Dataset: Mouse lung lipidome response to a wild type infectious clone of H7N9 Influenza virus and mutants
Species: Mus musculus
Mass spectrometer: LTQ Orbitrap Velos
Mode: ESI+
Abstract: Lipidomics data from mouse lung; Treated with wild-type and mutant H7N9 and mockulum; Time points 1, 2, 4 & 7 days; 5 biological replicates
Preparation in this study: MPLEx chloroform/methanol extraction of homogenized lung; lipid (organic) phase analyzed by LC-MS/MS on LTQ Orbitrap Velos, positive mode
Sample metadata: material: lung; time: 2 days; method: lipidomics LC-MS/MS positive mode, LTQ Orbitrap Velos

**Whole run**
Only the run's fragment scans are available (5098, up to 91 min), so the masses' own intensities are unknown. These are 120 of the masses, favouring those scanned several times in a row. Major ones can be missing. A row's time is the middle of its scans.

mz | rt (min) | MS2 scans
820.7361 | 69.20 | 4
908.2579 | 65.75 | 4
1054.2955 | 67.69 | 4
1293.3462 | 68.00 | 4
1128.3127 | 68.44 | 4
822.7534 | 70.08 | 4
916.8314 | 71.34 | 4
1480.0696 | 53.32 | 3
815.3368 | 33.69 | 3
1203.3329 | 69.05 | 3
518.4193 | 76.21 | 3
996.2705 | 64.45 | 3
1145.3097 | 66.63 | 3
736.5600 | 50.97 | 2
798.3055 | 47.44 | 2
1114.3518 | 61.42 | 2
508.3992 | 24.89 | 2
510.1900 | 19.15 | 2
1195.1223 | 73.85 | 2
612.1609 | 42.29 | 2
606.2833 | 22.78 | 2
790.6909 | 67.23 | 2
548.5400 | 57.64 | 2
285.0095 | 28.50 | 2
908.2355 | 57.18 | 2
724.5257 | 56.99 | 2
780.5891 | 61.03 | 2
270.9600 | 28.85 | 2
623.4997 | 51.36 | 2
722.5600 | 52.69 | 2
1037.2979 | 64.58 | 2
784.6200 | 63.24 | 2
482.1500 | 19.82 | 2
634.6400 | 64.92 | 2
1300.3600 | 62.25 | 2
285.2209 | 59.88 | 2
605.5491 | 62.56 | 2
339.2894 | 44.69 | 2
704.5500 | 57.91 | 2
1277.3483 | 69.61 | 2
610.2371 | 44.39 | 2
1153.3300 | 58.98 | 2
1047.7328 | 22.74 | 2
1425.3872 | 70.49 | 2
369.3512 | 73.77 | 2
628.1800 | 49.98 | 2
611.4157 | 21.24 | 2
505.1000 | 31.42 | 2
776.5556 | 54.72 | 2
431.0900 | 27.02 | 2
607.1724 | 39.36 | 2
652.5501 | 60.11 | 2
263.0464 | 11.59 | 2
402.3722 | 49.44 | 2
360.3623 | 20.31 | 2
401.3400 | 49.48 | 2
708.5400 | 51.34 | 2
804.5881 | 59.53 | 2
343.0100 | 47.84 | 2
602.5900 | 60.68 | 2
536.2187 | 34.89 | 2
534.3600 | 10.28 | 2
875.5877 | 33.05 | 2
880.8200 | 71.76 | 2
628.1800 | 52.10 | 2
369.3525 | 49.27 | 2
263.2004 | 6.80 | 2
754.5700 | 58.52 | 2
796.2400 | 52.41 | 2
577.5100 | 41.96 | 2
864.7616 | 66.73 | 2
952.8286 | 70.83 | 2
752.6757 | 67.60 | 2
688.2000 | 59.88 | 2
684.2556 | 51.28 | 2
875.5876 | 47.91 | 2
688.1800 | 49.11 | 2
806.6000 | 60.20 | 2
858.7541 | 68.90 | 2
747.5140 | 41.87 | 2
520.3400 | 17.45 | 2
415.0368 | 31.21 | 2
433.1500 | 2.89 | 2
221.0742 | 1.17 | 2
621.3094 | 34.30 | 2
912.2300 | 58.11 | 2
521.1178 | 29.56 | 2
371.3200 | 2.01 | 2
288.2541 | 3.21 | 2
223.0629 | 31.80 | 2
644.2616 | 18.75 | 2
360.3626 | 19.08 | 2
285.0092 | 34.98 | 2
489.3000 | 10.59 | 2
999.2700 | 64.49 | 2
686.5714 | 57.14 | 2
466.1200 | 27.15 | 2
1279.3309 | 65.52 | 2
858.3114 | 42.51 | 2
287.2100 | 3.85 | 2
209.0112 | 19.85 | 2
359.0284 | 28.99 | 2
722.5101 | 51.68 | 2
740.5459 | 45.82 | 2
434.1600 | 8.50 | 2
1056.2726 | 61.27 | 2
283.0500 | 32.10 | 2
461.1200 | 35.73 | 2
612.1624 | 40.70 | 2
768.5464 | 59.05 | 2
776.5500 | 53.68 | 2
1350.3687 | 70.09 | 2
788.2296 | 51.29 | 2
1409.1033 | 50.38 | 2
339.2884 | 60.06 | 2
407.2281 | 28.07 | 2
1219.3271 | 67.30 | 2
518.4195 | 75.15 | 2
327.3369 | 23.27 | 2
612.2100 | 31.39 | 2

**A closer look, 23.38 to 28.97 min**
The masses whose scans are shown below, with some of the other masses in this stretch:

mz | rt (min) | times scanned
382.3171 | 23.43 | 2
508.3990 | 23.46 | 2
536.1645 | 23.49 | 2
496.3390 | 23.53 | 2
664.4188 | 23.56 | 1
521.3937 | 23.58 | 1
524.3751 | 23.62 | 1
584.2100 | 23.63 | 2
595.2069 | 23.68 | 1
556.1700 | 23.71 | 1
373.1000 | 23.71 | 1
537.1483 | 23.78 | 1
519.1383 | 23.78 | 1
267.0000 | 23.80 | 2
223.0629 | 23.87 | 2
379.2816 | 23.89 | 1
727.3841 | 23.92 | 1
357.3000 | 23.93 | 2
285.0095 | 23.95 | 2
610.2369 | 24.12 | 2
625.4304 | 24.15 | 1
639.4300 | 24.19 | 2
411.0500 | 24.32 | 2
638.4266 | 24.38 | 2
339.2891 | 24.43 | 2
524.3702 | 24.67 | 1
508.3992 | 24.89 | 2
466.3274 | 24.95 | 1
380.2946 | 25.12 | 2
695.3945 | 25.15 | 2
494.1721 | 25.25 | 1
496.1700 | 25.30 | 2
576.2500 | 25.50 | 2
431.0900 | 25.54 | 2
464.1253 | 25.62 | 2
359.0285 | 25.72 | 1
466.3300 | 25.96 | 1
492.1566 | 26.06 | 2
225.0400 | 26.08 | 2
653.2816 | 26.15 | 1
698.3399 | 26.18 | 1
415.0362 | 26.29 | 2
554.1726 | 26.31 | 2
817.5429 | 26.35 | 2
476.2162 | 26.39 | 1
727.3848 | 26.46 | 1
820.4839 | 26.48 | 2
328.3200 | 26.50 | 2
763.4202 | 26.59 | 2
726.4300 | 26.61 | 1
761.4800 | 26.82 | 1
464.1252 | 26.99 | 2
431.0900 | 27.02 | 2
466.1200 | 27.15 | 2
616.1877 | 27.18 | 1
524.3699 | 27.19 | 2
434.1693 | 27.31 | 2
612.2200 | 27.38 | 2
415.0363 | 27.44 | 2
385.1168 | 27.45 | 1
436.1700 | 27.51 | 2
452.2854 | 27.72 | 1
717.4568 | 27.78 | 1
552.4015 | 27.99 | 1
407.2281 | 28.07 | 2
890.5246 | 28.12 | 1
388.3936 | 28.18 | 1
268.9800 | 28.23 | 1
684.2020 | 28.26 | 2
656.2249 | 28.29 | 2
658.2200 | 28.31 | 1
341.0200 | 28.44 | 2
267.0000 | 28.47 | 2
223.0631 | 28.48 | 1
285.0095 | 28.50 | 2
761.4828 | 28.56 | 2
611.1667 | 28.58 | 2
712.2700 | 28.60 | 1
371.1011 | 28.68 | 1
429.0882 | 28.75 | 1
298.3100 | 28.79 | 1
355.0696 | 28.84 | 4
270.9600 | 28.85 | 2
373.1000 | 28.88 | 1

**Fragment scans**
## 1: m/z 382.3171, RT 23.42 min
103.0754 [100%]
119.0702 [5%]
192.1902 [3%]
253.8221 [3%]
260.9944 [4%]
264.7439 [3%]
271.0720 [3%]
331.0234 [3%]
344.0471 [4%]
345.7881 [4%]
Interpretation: Fragments with one fitting formula: 119.0702 C5H11O3+, 103.0754 C5H11O2+. No formula scored well. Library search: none.

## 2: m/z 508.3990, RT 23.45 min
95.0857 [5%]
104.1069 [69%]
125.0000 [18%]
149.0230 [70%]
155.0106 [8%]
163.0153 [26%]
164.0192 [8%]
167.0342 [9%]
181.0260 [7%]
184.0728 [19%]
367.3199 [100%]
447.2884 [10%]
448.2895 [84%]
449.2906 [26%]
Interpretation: Ion formula probably C30H54NO5+. A better scan would help confirm this.
Peak formulas, by exact mass:
95.0857 C7H11+
104.1069 C5H14NO+
149.0230 C8H5O3+
167.0342 C8H7O4+
367.3199 C23H43O3+

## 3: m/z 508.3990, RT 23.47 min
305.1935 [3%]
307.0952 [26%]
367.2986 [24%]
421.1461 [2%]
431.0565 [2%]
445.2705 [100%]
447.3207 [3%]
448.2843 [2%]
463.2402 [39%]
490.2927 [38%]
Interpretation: Ion formula probably C30H54NO5+. A better scan would help confirm this. Some main peaks are unassigned, so the spectrum may be mixed.

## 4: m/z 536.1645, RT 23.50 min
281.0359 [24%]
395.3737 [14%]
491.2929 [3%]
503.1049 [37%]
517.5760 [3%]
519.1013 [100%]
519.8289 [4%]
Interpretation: Likely siloxane background ion. A better scan would help confirm this.

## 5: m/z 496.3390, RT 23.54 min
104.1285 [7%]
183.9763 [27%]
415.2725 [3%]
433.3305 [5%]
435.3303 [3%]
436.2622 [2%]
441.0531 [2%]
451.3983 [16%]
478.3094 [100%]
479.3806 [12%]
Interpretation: The ion is C24H51NO7P+. A better scan would help confirm this.

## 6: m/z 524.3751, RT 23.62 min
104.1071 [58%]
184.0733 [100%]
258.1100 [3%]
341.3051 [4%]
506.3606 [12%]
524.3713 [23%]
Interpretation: Formula candidates: C33H50NO4+ 0.64. The first would be C33H49NO4 as [M+H]+. If C33H50NO4+: assigned ions: 506.3606 C33H48NO3+, 104.1071 C5H14NO+. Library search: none.

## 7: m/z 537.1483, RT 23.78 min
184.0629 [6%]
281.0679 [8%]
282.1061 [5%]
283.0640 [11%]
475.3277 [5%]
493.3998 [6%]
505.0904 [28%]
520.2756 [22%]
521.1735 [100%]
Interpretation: Likely siloxane background ion. A better scan would help confirm this.

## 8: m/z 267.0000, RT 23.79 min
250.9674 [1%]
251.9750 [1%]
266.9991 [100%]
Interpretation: Likely inorganic or metal-containing ion. A better scan would help confirm this.

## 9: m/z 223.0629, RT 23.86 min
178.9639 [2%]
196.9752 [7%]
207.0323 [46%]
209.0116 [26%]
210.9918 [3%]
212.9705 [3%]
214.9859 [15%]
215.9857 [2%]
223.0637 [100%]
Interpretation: Likely siloxane background ion.

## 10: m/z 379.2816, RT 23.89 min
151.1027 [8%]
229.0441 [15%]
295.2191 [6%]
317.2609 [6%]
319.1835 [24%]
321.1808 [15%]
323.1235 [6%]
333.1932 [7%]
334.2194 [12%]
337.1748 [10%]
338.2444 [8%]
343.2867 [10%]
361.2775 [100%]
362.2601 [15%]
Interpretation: The ion is C21H40NaO4+. This ion alone may not settle the call.

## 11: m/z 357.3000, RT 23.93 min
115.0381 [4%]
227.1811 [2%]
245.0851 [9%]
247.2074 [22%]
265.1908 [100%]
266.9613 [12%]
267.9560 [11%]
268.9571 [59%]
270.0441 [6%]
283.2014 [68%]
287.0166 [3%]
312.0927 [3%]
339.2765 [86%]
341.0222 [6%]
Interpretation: The ion is C21H41O4+. A better scan would help confirm this. Some main peaks are unassigned, so the spectrum may be mixed.

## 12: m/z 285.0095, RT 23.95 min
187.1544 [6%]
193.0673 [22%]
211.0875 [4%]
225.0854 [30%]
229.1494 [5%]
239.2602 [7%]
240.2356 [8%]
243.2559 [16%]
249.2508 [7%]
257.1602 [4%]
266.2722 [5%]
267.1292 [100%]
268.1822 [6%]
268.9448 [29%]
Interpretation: Likely inorganic or metal-containing ion. A better scan would help confirm this.

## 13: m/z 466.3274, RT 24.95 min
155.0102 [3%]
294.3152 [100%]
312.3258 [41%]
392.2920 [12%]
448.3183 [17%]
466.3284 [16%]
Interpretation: C23H49NO6P+; most likely C23H48NO6P as [M+H]+. No structure assigned.
Peak formulas, by exact mass:
294.3152 C20H40N+
312.3258 C20H42NO+
392.2920 C20H43NO4P+ (loss of C3H6O2)
448.3183 C23H47NO5P+ (loss of H2O)
466.3284 precursor

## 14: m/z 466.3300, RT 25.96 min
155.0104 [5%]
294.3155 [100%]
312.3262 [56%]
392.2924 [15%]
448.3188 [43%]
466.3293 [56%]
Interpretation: C23H49NO6P+; most likely C23H48NO6P as [M+H]+. No structure assigned. Class: Glycerophospholipids.
Peak formulas, by exact mass:
155.0104 C3H8O5P+
294.3155 C20H40N+
312.3262 C20H42NO+
392.2924 C20H43NO4P+ (loss of C3H6O2)
448.3188 C23H47NO5P+ (loss of H2O)
466.3293 precursor

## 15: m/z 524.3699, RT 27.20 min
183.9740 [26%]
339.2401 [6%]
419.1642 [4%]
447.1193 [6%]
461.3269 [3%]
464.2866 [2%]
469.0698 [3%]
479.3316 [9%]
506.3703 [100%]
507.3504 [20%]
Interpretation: Ion formula probably C26H55NO7P+. A better scan would help confirm this. Some main peaks are unassigned, so the spectrum may be mixed.

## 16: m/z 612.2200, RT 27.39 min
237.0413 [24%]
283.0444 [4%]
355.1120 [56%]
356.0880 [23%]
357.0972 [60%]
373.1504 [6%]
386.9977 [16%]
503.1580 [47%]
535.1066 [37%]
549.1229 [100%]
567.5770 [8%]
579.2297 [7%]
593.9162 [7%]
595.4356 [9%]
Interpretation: Likely siloxane background ion. A better scan would help confirm this.

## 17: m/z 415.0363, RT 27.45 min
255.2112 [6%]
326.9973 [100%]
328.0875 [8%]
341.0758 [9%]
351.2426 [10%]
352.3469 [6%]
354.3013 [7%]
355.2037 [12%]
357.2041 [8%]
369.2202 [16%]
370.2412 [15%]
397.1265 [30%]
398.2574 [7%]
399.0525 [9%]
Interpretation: Likely inorganic or metal-containing ion. A better scan would help confirm this.

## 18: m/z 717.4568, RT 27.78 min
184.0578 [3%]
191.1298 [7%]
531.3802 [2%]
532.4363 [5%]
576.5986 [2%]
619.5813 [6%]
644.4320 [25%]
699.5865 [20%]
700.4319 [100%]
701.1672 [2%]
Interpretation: Ion formula probably C42H61N4O6+.
Peak formulas, by exact mass:
191.1298 C10H15N4+
644.4320 C41H58NO5+ (loss of CH3N3O)
700.4319 C42H58N3O6+ (loss of NH3)

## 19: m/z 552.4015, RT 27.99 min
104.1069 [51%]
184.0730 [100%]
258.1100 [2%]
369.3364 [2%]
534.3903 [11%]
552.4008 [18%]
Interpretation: Lipid: LPC 20:0 (C28H58NO7P, [M+H]+). The spectrum gives chain length, not branching or attachment site.
Peak formulas, by exact mass:
104.1069 C5H14NO+
184.0730 C5H15NO4P+
534.3903 C28H57NO6P+ (loss of H2O)
552.4008 precursor

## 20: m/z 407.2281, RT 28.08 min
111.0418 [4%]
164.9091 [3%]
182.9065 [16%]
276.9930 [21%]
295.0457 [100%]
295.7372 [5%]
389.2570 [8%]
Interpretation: The ion is C20H39O4S2+. A better scan would help confirm this. Some main peaks are unassigned, so the spectrum may be mixed.

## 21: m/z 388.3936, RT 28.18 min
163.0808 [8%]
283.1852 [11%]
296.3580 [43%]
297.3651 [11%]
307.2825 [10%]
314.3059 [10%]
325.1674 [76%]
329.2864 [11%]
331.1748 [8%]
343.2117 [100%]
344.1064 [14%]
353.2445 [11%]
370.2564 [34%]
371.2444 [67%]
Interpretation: The ion is C27H50N+. A better scan would help confirm this.

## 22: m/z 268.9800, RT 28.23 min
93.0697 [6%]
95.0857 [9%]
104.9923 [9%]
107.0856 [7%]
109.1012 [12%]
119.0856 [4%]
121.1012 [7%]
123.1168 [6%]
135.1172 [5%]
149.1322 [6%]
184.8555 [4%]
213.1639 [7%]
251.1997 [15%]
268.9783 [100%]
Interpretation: No formula scored well. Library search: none.

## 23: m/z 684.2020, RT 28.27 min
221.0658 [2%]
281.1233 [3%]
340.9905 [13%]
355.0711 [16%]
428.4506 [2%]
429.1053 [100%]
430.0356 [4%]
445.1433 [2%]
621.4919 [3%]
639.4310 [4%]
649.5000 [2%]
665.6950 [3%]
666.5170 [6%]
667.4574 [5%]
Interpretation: Likely siloxane background ion. A better scan would help confirm this.

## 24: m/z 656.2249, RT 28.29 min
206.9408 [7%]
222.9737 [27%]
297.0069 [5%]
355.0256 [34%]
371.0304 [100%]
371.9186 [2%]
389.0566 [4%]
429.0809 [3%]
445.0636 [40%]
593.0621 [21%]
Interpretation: Likely siloxane background ion. A better scan would help confirm this.

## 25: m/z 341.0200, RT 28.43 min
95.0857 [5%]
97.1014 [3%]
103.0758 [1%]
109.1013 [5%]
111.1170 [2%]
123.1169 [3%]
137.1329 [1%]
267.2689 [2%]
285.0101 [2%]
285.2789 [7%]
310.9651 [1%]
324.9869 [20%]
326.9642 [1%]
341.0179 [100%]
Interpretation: Fragments with one fitting formula: 137.1329 C10H17+, 123.1169 C9H15+, 111.1170 C8H15+, 109.1013 C8H13+, 97.1014 C7H13+, 95.0857 C7H11+. No formula scored well. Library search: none.

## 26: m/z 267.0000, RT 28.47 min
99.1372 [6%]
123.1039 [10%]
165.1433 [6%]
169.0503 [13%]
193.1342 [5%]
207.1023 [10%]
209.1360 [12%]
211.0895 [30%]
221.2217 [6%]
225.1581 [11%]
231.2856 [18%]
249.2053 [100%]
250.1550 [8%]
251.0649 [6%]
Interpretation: Likely inorganic or metal-containing ion. A better scan would help confirm this.

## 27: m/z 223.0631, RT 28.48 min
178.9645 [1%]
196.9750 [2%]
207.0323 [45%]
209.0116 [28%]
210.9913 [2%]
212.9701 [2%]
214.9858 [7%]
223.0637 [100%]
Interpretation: Likely siloxane background ion.

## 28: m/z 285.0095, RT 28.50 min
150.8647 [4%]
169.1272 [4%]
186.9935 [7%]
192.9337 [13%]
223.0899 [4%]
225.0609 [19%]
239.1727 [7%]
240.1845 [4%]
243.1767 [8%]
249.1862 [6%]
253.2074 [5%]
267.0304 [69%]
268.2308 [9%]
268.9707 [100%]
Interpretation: Likely inorganic or metal-containing ion. A better scan would help confirm this.

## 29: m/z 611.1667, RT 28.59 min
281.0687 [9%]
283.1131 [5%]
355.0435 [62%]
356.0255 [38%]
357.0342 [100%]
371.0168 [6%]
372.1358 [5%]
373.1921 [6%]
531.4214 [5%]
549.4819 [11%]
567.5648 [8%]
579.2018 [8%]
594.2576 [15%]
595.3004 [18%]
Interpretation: Likely siloxane background ion. A better scan would help confirm this.

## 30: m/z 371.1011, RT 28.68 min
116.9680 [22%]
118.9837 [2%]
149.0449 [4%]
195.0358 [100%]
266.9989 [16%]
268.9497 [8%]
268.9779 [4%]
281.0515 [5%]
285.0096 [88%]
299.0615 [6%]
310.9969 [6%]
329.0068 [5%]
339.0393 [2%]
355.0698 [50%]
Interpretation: Likely siloxane background ion.

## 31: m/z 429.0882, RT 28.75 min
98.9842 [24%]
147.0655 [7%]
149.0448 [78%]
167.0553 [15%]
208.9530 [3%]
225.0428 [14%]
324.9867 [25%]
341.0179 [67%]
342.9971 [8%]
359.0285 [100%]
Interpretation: Likely siloxane background ion.

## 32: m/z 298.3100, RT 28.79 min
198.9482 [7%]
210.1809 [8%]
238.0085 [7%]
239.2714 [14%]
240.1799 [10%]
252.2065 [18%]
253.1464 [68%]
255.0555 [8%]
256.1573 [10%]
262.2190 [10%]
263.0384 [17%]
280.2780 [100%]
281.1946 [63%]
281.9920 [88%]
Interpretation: Ion formula probably C19H40NO+.

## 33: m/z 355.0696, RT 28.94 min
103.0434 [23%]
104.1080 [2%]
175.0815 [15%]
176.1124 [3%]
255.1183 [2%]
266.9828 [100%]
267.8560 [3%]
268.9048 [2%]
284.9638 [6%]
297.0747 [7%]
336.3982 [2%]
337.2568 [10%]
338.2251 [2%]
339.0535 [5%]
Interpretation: Likely siloxane background ion. A better scan would help confirm this.

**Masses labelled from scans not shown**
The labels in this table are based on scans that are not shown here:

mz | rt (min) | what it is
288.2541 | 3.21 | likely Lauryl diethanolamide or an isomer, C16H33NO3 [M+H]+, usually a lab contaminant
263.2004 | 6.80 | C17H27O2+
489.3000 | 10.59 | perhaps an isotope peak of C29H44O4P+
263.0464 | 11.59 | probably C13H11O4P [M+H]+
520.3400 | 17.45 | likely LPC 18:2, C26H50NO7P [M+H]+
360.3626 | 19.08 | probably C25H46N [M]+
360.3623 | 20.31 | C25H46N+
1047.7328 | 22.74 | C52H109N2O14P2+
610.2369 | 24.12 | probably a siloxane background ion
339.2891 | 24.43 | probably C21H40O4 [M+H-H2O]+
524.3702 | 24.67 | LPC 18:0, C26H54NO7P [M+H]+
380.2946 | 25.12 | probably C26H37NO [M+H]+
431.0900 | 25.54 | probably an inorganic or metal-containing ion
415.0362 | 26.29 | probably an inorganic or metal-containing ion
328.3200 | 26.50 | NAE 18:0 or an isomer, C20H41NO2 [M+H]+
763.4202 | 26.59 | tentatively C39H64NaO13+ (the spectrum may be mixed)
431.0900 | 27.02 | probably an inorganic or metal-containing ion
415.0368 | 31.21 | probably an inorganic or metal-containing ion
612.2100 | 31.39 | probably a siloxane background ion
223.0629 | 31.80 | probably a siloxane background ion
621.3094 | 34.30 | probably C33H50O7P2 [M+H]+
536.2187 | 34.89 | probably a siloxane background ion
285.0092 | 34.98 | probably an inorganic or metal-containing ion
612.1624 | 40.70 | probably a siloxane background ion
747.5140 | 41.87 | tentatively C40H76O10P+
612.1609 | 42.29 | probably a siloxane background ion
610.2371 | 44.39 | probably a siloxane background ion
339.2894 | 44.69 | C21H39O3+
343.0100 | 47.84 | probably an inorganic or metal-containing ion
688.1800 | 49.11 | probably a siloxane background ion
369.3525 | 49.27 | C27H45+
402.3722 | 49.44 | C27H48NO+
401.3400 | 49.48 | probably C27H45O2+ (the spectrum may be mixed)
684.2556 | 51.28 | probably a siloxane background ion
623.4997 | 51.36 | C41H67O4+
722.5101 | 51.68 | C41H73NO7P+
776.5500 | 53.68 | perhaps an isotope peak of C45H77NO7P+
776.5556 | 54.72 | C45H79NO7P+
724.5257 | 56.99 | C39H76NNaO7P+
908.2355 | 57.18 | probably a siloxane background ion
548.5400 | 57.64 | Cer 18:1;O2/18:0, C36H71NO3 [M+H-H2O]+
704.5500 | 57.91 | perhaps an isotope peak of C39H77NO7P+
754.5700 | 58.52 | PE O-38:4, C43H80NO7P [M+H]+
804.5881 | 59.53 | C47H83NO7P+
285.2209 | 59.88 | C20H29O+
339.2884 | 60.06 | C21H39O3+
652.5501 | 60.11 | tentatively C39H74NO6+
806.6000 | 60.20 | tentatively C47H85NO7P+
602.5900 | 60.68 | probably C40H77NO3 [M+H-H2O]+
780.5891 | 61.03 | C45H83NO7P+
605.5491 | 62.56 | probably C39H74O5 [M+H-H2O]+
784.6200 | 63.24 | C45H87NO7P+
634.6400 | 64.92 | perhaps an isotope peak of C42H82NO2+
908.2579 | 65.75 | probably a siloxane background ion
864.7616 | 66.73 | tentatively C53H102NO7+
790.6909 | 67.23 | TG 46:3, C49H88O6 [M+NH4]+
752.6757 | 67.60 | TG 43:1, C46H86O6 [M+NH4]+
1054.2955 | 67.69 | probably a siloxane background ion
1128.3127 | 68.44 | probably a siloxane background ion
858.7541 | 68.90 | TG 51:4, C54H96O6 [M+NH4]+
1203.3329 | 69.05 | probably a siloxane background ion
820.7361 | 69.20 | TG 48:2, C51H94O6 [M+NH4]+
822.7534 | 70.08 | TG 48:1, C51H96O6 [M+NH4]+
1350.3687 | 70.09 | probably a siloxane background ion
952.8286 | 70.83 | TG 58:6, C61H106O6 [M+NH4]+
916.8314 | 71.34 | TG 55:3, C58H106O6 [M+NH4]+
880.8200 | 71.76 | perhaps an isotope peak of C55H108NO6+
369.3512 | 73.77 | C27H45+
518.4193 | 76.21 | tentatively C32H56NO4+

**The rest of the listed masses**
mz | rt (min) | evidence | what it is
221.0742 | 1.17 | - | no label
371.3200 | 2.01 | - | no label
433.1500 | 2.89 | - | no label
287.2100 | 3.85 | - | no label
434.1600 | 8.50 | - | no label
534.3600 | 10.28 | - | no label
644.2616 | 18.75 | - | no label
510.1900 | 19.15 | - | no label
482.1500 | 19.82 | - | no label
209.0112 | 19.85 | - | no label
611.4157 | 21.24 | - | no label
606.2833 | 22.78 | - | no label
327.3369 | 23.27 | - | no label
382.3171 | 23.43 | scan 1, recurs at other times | no label (perhaps background, or a peak's tail)
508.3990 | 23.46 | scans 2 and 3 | tentatively C30H54NO5+
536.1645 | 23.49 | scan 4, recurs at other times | probably a siloxane background ion (perhaps background, or a peak's tail)
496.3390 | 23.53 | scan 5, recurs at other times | probably C24H51NO7P+ (perhaps background, or a peak's tail)
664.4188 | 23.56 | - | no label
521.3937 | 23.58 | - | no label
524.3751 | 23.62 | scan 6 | no label
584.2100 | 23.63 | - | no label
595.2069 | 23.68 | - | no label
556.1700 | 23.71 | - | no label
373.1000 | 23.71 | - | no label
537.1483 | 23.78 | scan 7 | probably a siloxane background ion
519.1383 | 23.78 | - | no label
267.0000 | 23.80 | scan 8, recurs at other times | probably an inorganic or metal-containing ion (perhaps background, or a peak's tail)
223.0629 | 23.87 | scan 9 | probably a siloxane background ion
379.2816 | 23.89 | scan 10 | probably C21H40NaO4+
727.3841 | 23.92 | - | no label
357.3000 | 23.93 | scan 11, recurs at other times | probably C21H41O4+ (the spectrum may be mixed) (perhaps background, or a peak's tail)
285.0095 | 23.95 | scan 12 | probably an inorganic or metal-containing ion
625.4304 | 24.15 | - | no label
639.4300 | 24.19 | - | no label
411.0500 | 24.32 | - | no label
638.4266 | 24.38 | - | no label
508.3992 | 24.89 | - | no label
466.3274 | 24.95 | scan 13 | probably C23H48NO6P [M+H]+
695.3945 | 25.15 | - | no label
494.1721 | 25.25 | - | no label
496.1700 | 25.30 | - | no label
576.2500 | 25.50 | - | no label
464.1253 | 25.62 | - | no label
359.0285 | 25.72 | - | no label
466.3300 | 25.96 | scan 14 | probably C23H48NO6P [M+H]+
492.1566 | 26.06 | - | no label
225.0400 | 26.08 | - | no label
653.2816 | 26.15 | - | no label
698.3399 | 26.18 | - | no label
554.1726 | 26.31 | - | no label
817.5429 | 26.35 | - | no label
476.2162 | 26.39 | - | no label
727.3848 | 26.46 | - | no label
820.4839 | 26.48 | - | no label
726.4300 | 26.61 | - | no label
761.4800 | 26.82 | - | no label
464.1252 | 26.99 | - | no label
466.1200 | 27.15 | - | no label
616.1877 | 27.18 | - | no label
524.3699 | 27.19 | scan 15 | tentatively C26H55NO7P+ (the spectrum may be mixed)
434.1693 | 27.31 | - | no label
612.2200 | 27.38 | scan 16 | probably a siloxane background ion
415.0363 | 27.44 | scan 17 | probably an inorganic or metal-containing ion
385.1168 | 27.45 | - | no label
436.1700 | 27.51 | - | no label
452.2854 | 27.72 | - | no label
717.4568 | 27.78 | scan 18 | tentatively C42H61N4O6+
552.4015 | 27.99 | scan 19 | LPC 20:0, C28H58NO7P [M+H]+
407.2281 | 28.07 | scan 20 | probably C20H39O4S2+ (the spectrum may be mixed)
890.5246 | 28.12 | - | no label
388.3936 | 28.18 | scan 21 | probably C27H50N+
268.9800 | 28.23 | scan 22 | no label
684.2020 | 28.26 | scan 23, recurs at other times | probably a siloxane background ion (perhaps background, or a peak's tail)
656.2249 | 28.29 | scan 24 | probably a siloxane background ion
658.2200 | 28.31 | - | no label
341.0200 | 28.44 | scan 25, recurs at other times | no label (perhaps background, or a peak's tail)
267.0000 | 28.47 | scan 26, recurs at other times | probably an inorganic or metal-containing ion (perhaps background, or a peak's tail)
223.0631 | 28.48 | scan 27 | probably a siloxane background ion
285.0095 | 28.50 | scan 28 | probably an inorganic or metal-containing ion
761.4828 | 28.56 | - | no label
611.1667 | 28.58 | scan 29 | probably a siloxane background ion
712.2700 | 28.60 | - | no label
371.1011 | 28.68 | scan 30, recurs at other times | probably a siloxane background ion (perhaps background, or a peak's tail)
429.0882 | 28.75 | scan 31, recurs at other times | probably a siloxane background ion (perhaps background, or a peak's tail)
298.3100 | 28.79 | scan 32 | tentatively C19H40NO+
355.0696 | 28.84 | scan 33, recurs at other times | probably a siloxane background ion (perhaps background, or a peak's tail)
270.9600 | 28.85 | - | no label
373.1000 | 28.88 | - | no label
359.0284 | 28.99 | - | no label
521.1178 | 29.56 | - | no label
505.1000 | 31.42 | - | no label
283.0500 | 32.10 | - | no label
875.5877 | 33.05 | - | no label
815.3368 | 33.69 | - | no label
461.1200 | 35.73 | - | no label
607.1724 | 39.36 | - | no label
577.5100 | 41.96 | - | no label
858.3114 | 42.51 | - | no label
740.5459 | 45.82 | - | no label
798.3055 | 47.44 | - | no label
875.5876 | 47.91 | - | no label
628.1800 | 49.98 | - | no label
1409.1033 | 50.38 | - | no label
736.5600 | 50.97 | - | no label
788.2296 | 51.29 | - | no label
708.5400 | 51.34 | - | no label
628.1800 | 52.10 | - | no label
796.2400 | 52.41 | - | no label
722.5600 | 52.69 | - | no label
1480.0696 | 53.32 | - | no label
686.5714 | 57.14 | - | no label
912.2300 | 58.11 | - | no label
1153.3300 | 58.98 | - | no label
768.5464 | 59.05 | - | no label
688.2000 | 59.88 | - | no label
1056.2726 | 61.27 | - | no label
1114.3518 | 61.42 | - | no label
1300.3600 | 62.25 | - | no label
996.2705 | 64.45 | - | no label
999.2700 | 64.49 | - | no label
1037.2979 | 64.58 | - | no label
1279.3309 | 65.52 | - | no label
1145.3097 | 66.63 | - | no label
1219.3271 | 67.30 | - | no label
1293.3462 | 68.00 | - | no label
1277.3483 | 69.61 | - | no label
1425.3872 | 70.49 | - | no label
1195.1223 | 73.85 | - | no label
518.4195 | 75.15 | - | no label